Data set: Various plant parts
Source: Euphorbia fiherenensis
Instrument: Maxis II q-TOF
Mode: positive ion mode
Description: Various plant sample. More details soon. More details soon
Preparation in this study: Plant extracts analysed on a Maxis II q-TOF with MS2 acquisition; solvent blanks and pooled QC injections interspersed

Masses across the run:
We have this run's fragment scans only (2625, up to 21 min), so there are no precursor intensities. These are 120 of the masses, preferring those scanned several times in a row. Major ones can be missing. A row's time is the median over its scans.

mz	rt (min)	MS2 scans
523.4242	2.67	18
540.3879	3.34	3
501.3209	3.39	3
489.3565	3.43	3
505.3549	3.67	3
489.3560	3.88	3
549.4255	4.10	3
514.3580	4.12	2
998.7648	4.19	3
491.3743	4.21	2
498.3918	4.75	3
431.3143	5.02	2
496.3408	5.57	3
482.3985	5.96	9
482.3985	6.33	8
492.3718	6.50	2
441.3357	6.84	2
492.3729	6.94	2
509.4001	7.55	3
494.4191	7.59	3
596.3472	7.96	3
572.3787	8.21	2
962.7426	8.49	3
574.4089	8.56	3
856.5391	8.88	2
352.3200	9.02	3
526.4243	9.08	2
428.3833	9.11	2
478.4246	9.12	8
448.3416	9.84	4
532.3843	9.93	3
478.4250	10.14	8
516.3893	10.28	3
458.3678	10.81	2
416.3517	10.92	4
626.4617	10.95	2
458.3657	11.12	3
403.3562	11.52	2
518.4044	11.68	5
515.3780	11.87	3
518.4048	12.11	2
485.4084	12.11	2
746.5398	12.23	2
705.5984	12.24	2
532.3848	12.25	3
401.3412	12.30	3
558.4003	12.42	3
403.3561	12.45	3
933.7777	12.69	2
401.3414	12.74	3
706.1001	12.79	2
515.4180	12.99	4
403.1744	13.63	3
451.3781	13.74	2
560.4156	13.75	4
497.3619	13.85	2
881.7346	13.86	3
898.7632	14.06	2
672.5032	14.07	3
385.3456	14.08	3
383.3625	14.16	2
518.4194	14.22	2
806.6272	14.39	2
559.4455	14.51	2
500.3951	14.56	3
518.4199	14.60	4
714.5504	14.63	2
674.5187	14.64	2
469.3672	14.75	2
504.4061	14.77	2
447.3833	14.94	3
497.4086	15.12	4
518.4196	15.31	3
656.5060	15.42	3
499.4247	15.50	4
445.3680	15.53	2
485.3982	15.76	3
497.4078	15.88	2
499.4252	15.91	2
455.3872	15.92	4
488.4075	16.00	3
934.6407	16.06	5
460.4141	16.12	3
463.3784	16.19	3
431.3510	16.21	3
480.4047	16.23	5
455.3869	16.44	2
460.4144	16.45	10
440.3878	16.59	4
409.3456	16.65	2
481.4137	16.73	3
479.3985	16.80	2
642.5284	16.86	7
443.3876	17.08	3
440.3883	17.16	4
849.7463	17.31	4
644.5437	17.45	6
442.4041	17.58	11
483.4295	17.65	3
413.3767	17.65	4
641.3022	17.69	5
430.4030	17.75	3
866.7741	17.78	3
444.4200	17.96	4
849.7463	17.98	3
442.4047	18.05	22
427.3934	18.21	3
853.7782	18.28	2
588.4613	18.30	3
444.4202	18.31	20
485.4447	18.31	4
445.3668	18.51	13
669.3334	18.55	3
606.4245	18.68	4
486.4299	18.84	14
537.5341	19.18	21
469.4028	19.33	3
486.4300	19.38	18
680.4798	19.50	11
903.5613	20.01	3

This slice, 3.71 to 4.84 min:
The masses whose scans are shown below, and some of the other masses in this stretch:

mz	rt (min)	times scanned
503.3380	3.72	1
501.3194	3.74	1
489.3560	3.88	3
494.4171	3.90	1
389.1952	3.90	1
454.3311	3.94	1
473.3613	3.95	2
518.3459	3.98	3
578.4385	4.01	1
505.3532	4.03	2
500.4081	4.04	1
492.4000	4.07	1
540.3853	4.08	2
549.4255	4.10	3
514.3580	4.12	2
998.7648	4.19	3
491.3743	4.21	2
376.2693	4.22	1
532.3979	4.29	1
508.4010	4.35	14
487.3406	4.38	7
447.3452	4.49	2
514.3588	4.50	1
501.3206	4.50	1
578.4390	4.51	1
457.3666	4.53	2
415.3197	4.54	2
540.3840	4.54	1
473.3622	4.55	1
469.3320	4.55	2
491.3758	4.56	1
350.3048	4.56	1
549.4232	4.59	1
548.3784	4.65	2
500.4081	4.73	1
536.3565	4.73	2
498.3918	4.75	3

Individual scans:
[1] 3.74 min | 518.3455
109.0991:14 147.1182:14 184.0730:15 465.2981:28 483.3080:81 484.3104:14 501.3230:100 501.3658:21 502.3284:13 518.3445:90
Ion formula probably C30H48NO6+.
Assigned peaks: 109.0991 C8H13+ | 147.1182 C11H15+ | 465.2981 C30H41O4+ | 483.3080 C30H43O5+ | 501.3230 C30H45O6+ | 518.3445 C30H48NO6+ precursor

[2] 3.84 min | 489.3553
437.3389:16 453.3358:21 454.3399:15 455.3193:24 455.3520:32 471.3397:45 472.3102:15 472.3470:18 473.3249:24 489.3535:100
Ion formula probably C30H49O5+.

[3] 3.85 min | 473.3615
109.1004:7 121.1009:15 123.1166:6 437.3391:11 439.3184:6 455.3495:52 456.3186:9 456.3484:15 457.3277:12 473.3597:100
Ion formula C30H49O4+; adduct and structure open.
Assigned peaks: 109.1004 C8H13+ | 437.3391 C30H45O2+ | 439.3184 C29H43O3+ | 455.3495 C30H47O3+ | 457.3277 C29H45O4+ | 473.3597 C30H49O4+ precursor

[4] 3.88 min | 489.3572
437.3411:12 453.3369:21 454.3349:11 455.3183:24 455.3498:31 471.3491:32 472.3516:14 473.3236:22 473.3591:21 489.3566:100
Ion formula C30H49O5+; adduct and structure open.
Assigned peaks: 453.3369 C30H45O3+ | 455.3183 C29H43O4+ | 471.3491 C30H47O4+ | 473.3236 C29H45O5+ | 489.3566 C30H49O5+ precursor

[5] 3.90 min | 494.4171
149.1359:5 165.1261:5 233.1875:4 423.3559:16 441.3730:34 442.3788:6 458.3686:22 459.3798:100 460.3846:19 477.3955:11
Ion C30H56NO4+, likely [M+NH4]+ of C30H52O4; structure open.
Assigned peaks: 165.1261 C11H17O+ | 233.1875 C16H25O+ | 441.3730 C30H49O2+ | 459.3798 C30H51O3+ | 477.3955 C30H53O4+

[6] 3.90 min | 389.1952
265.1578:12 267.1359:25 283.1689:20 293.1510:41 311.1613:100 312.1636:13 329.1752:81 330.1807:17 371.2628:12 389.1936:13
Ion C22H29O6+, likely [M+H]+ of C22H28O6; structure open. Likely class: Prenol lipids.
Assigned peaks: 265.1578 C19H21O+ | 267.1359 C18H19O2+ | 283.1689 C19H23O2+ | 293.1510 C20H21O2+ | 311.1613 C20H23O3+ | 329.1752 C20H25O4+ | 389.1936 C22H29O6+ precursor

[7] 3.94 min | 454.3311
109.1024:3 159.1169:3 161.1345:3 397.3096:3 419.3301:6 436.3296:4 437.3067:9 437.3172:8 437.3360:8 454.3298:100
Neutral losses: NH3 to 437.3067. Fragments with one fitting formula: 109.1024 C8H13+.

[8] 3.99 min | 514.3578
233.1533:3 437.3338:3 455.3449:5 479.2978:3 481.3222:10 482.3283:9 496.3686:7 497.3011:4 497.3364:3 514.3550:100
Neutral losses: CH4O to 482.3283.

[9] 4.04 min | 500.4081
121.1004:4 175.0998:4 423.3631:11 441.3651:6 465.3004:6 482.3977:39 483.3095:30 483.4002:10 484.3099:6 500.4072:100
Neutral losses: H2O to 482.3977.

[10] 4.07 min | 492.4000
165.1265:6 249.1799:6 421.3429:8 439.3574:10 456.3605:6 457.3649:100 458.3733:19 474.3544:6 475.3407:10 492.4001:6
Ion C30H54NO4+, likely [M+NH4]+ of C30H50O4; structure open.
Ranked candidates for C30H50O4 [M+NH4]+: 5% eichlerianic acid, C=C(C)C1CCC2(C)C(CCC3C(C4(C)CCC(C(C)(C)O)O4)CCC32C)C1(C)CCC(=O)O | 4% Bryodulcosigenin, CC(CCC(O)C(C)(C)O)C1CCC2(C)C3CC=C4C(CCC(O)C4(C)C)C3(C)C(=O)CC12C | 4% Soyasapogenol A, CC1(C)CC2C3=CCC4C5(C)CCC(O)C(C)(CO)C5CCC4(C)C3(C)CCC2(C)C(O)C1O | 87% something else
Assigned peaks: 165.1265 C11H17O+ | 421.3429 C30H45O+ | 439.3574 C30H47O2+ | 457.3649 C30H49O3+ | 492.4001 C30H54NO4+ precursor

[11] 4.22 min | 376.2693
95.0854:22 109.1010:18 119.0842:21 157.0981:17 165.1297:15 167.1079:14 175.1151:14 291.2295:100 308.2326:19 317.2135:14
Ion formula probably C19H38NO6+. This spectrum alone may not be enough to confirm it.

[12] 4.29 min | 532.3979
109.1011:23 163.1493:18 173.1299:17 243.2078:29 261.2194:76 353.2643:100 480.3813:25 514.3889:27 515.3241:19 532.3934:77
Ion formula C32H54NO5+; adduct and structure open. This ion alone may not settle the call.
Assigned peaks: 109.1011 C8H13+ | 243.2078 C18H27+ | 261.2194 C18H29O+ | 353.2643 C21H37O4+ | 514.3889 C32H52NO4+ | 532.3934 C32H54NO5+ precursor

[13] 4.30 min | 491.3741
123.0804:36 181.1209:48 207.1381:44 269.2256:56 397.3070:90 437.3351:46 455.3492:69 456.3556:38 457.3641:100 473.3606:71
Ion formula C30H51O5+; adduct and structure open.
Assigned peaks: 123.0804 C8H11O+ | 181.1209 C11H17O2+ | 207.1381 C13H19O2+ | 269.2256 C20H29+ | 397.3070 C27H41O2+ | 455.3492 C30H47O3+ | 473.3606 C30H49O4+

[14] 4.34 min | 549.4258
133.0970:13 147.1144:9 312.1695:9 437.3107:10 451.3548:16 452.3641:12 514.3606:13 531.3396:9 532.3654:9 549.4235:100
Ion formula probably C32H57N2O5+. This ion alone may not settle the call.
Assigned peaks: 133.0970 C5H13N2O2+ | 549.4235 C32H57N2O5+ precursor

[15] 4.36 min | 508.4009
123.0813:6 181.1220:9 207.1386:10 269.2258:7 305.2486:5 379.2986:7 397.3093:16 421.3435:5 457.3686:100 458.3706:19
Ion C30H54NO5+, likely [M+NH4]+ of C30H50O5; structure open.

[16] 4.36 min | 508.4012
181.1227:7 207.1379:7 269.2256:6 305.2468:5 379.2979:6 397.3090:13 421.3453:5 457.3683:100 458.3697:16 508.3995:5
Ion C30H54NO5+, likely [M+NH4]+ of C30H50O5; structure open.

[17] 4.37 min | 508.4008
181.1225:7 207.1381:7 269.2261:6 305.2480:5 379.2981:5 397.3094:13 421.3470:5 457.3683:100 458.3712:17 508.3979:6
Ion C30H54NO5+, likely [M+NH4]+ of C30H50O5; structure open.

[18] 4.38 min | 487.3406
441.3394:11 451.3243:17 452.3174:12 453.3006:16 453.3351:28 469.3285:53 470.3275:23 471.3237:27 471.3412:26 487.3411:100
Ion formula C30H47O5+; adduct and structure open. This scan alone may not settle the call.

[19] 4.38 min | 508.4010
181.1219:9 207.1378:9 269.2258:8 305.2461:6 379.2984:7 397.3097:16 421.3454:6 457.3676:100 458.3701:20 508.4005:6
Ion C30H54NO5+, likely [M+NH4]+ of C30H50O5; structure open.

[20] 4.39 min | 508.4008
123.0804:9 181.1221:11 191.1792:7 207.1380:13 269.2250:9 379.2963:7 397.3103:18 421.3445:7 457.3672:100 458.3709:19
Ion C30H54NO5+, likely [M+NH4]+ of C30H50O5; structure open.

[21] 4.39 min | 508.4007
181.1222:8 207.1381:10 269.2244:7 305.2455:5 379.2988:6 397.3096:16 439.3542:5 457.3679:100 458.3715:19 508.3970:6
Ion C30H54NO5+, likely [M+NH4]+ of C30H50O5; structure open.

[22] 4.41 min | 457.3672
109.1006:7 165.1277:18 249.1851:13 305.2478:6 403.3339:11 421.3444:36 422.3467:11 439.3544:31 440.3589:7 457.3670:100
Ion C30H49O3+, likely [M+H]+ of C30H48O3; structure open.
Assigned peaks: 109.1006 C8H13+ | 165.1277 C11H17O+ | 249.1851 C16H25O2+ | 305.2478 C20H33O2+ | 403.3339 C30H43+ | 421.3444 C30H45O+ | 439.3544 C30H47O2+ | 457.3670 C30H49O3+ precursor

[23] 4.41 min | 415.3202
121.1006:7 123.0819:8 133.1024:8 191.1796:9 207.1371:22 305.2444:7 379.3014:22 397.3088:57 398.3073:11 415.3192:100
Ion formula C27H43O3+; adduct and structure open.
Assigned peaks: 123.0819 C8H11O+ | 133.1024 C10H13+ | 207.1371 C13H19O2+ | 305.2444 C20H33O2+ | 379.3014 C27H39O+ | 397.3088 C27H41O2+ | 415.3192 C27H43O3+ precursor

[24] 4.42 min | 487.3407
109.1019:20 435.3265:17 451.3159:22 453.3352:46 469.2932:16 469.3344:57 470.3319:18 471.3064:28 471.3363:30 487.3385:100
Ion formula probably C30H47O5+.

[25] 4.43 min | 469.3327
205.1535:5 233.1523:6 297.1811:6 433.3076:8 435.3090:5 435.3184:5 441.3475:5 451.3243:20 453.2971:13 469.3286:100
Ion formula probably C30H45O4+.

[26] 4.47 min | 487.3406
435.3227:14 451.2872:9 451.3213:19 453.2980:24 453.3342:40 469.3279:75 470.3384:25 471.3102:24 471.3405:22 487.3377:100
Ion formula C30H47O5+; adduct and structure open.
Assigned peaks: 451.3213 C30H43O3+ | 453.2980 C29H41O4+ | 469.3279 C30H45O4+ | 471.3102 C29H43O5+ | 487.3377 C30H47O5+ precursor

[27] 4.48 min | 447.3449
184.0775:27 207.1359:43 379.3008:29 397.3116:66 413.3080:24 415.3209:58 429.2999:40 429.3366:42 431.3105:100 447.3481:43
Ion formula probably C28H47O4+.
Assigned peaks: 207.1359 C13H19O2+ | 379.3008 C27H39O+ | 397.3116 C27H41O2+ | 413.3080 C27H41O3+ | 415.3209 C27H43O3+ | 429.3366 C28H45O3+ | 431.3105 C27H43O4+ | 447.3481 C28H47O4+ precursor

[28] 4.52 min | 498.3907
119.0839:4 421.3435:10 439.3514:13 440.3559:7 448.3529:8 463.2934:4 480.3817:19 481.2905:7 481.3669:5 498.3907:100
Candidate ion formulas, none certain: C32H52NO3+ 0.54; C27H52N3O5+ 0.46. If C32H52NO3+: assigned product ions: 481.3669 C32H49O3+, 480.3817 C32H50NO2+, 448.3529 C31H46NO+, 440.3559 C29H46NO2+, 439.3514 C30H47O2+, 421.3435 C30H45O+, 119.0839 C9H11+. Neutral losses: NH3 to 481.3669, H2O to 480.3817.

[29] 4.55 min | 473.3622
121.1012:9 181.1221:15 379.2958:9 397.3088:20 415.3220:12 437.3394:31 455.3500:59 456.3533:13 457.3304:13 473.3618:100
Ion formula C30H49O4+; adduct and structure open.
Assigned peaks: 181.1221 C11H17O2+ | 379.2958 C27H39O+ | 397.3088 C27H41O2+ | 415.3220 C27H43O3+ | 437.3394 C30H45O2+ | 455.3500 C30H47O3+ | 457.3304 C29H45O4+ | 473.3618 C30H49O4+ precursor

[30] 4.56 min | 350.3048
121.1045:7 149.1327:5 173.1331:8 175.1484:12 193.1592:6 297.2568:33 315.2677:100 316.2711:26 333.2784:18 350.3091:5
Ion C22H40NO2+, likely [M+NH4]+ of C22H36O2; structure open. Likely class: Steroids and steroid derivatives.
Ranked candidates for C22H36O2 [M+NH4]+: 12% Ganaxolone, CC(=O)C1CCC2C3CCC4CC(C)(O)CCC4(C)C3CCC12C | 4% CC(=O)C1(C)CCC2C3CCC4CC(O)CCC4(C)C3CCC21C | 4% CC(=O)C1CCC2C1(C)CCC1C3(C)CCC(O)CC3CCC12C | 4% CC(=O)C1C(C)CC2C3CCC4CC(O)CCC4(C)C3CCC21C | 76% something else
Assigned peaks: 173.1331 C13H17+ | 175.1484 C13H19+ | 193.1592 C13H21O+ | 297.2568 C22H33+ | 315.2677 C22H35O+ | 333.2784 C22H37O2+

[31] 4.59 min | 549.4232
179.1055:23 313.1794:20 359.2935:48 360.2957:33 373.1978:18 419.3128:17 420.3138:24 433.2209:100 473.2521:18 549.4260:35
Ion formula probably C32H57N2O5+. This ion alone may not settle the call.
Assigned peaks: 179.1055 C11H15O2+ | 419.3128 C26H43O4+ | 420.3138 C25H42NO4+ | 549.4260 C32H57N2O5+ precursor

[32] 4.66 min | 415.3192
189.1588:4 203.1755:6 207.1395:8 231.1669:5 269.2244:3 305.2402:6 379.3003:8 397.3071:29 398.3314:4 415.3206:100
Ion formula probably C27H43O3+.
Assigned peaks: 207.1395 C13H19O2+ | 269.2244 C20H29+ | 379.3003 C27H39O+ | 397.3071 C27H41O2+ | 415.3206 C27H43O3+ precursor

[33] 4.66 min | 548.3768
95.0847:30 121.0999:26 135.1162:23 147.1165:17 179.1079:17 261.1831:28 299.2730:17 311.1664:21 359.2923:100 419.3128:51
Candidate ion formulas, none certain: C32H54NO4S+ 0.23; C35H50NO4+ 0.10.

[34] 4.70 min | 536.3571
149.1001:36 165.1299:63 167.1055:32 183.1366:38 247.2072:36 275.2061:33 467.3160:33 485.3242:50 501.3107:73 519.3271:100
Ion formula probably C30H50NO7+.
Assigned peaks: 167.1055 C10H15O2+ | 183.1366 C11H19O2+ | 247.2072 C17H27O+ | 519.3271 C30H47O7+

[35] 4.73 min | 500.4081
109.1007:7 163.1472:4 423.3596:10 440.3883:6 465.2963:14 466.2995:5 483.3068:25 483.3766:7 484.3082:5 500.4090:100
Ion formula probably C32H54NO3+. This scan alone may not settle the call.

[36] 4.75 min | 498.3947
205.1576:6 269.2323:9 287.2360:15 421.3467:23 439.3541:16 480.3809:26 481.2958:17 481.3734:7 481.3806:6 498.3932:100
Ion formula probably C32H52NO3+.
Assigned peaks: 205.1576 C14H21O+ | 287.2360 C20H31O+ | 421.3467 C30H45O+ | 439.3541 C30H47O2+ | 480.3809 C32H50NO2+ | 498.3932 C32H52NO3+ precursor

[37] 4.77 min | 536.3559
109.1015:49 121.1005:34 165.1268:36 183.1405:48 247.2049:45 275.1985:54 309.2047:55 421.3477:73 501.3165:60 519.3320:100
Candidate ion formulas, none certain: C25H50N3O9+ 0.17. Neutral losses: NH3 to 519.3320, H2O + NH3 to 501.3165. Fragments with one fitting formula: 109.1015 C8H13+.

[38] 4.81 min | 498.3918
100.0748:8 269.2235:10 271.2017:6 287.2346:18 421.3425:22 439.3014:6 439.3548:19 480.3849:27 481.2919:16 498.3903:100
Ion formula C32H52NO3+; adduct and structure open. This ion alone may not settle the call.
Assigned peaks: 100.0748 C5H10NO+ | 269.2235 C20H29+ | 287.2346 C20H31O+ | 421.3425 C30H45O+ | 439.3548 C30H47O2+ | 480.3849 C32H50NO2+ | 498.3903 C32H52NO3+ precursor

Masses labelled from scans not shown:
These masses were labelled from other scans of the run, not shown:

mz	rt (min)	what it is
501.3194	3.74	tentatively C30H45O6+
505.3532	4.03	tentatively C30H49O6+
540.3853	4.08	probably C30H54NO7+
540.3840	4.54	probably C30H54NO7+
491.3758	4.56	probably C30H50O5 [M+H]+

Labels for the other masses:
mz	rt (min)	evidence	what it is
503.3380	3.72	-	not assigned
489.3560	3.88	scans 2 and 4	tentatively C30H49O5+
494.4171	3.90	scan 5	probably C30H52O4 [M+NH4]+
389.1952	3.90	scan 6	probably C22H28O6 [M+H]+
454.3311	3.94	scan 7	not assigned
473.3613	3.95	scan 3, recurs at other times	C30H49O4+ (perhaps background, or a peak's tail)
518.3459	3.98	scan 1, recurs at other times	tentatively C30H48NO6+ (perhaps background, or a peak's tail)
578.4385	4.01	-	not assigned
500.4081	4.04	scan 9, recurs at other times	not assigned (perhaps background, or a peak's tail)
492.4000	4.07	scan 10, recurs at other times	probably C30H50O4 [M+NH4]+ (perhaps background, or a peak's tail)
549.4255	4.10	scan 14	tentatively C32H57N2O5+
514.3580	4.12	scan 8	not assigned
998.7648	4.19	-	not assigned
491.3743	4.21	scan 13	C30H51O5+
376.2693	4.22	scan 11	tentatively C19H38NO6+
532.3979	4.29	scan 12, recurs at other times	probably C32H54NO5+ (perhaps background, or a peak's tail)
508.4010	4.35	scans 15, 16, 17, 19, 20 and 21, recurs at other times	probably C30H50O5 [M+NH4]+ (perhaps background, or a peak's tail)
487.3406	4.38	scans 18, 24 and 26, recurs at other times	probably C30H47O5+ (perhaps background, or a peak's tail)
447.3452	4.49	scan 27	tentatively C28H47O4+
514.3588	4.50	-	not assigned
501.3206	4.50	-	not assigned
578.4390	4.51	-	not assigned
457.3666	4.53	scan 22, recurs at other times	probably C30H48O3 [M+H]+ (perhaps background, or a peak's tail)
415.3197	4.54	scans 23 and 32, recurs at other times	C27H43O3+ (perhaps background, or a peak's tail)
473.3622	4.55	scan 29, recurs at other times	C30H49O4+ (perhaps background, or a peak's tail)
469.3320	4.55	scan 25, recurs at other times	tentatively C30H45O4+ (perhaps background, or a peak's tail)
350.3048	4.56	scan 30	probably C22H36O2 [M+NH4]+
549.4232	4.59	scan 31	tentatively C32H57N2O5+
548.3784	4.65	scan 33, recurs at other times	not assigned (perhaps background, or a peak's tail)
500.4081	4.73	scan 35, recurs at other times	tentatively C32H54NO3+ (perhaps background, or a peak's tail)
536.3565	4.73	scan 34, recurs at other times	tentatively C30H50NO7+ (perhaps background, or a peak's tail)
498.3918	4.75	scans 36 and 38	tentatively C32H52NO3+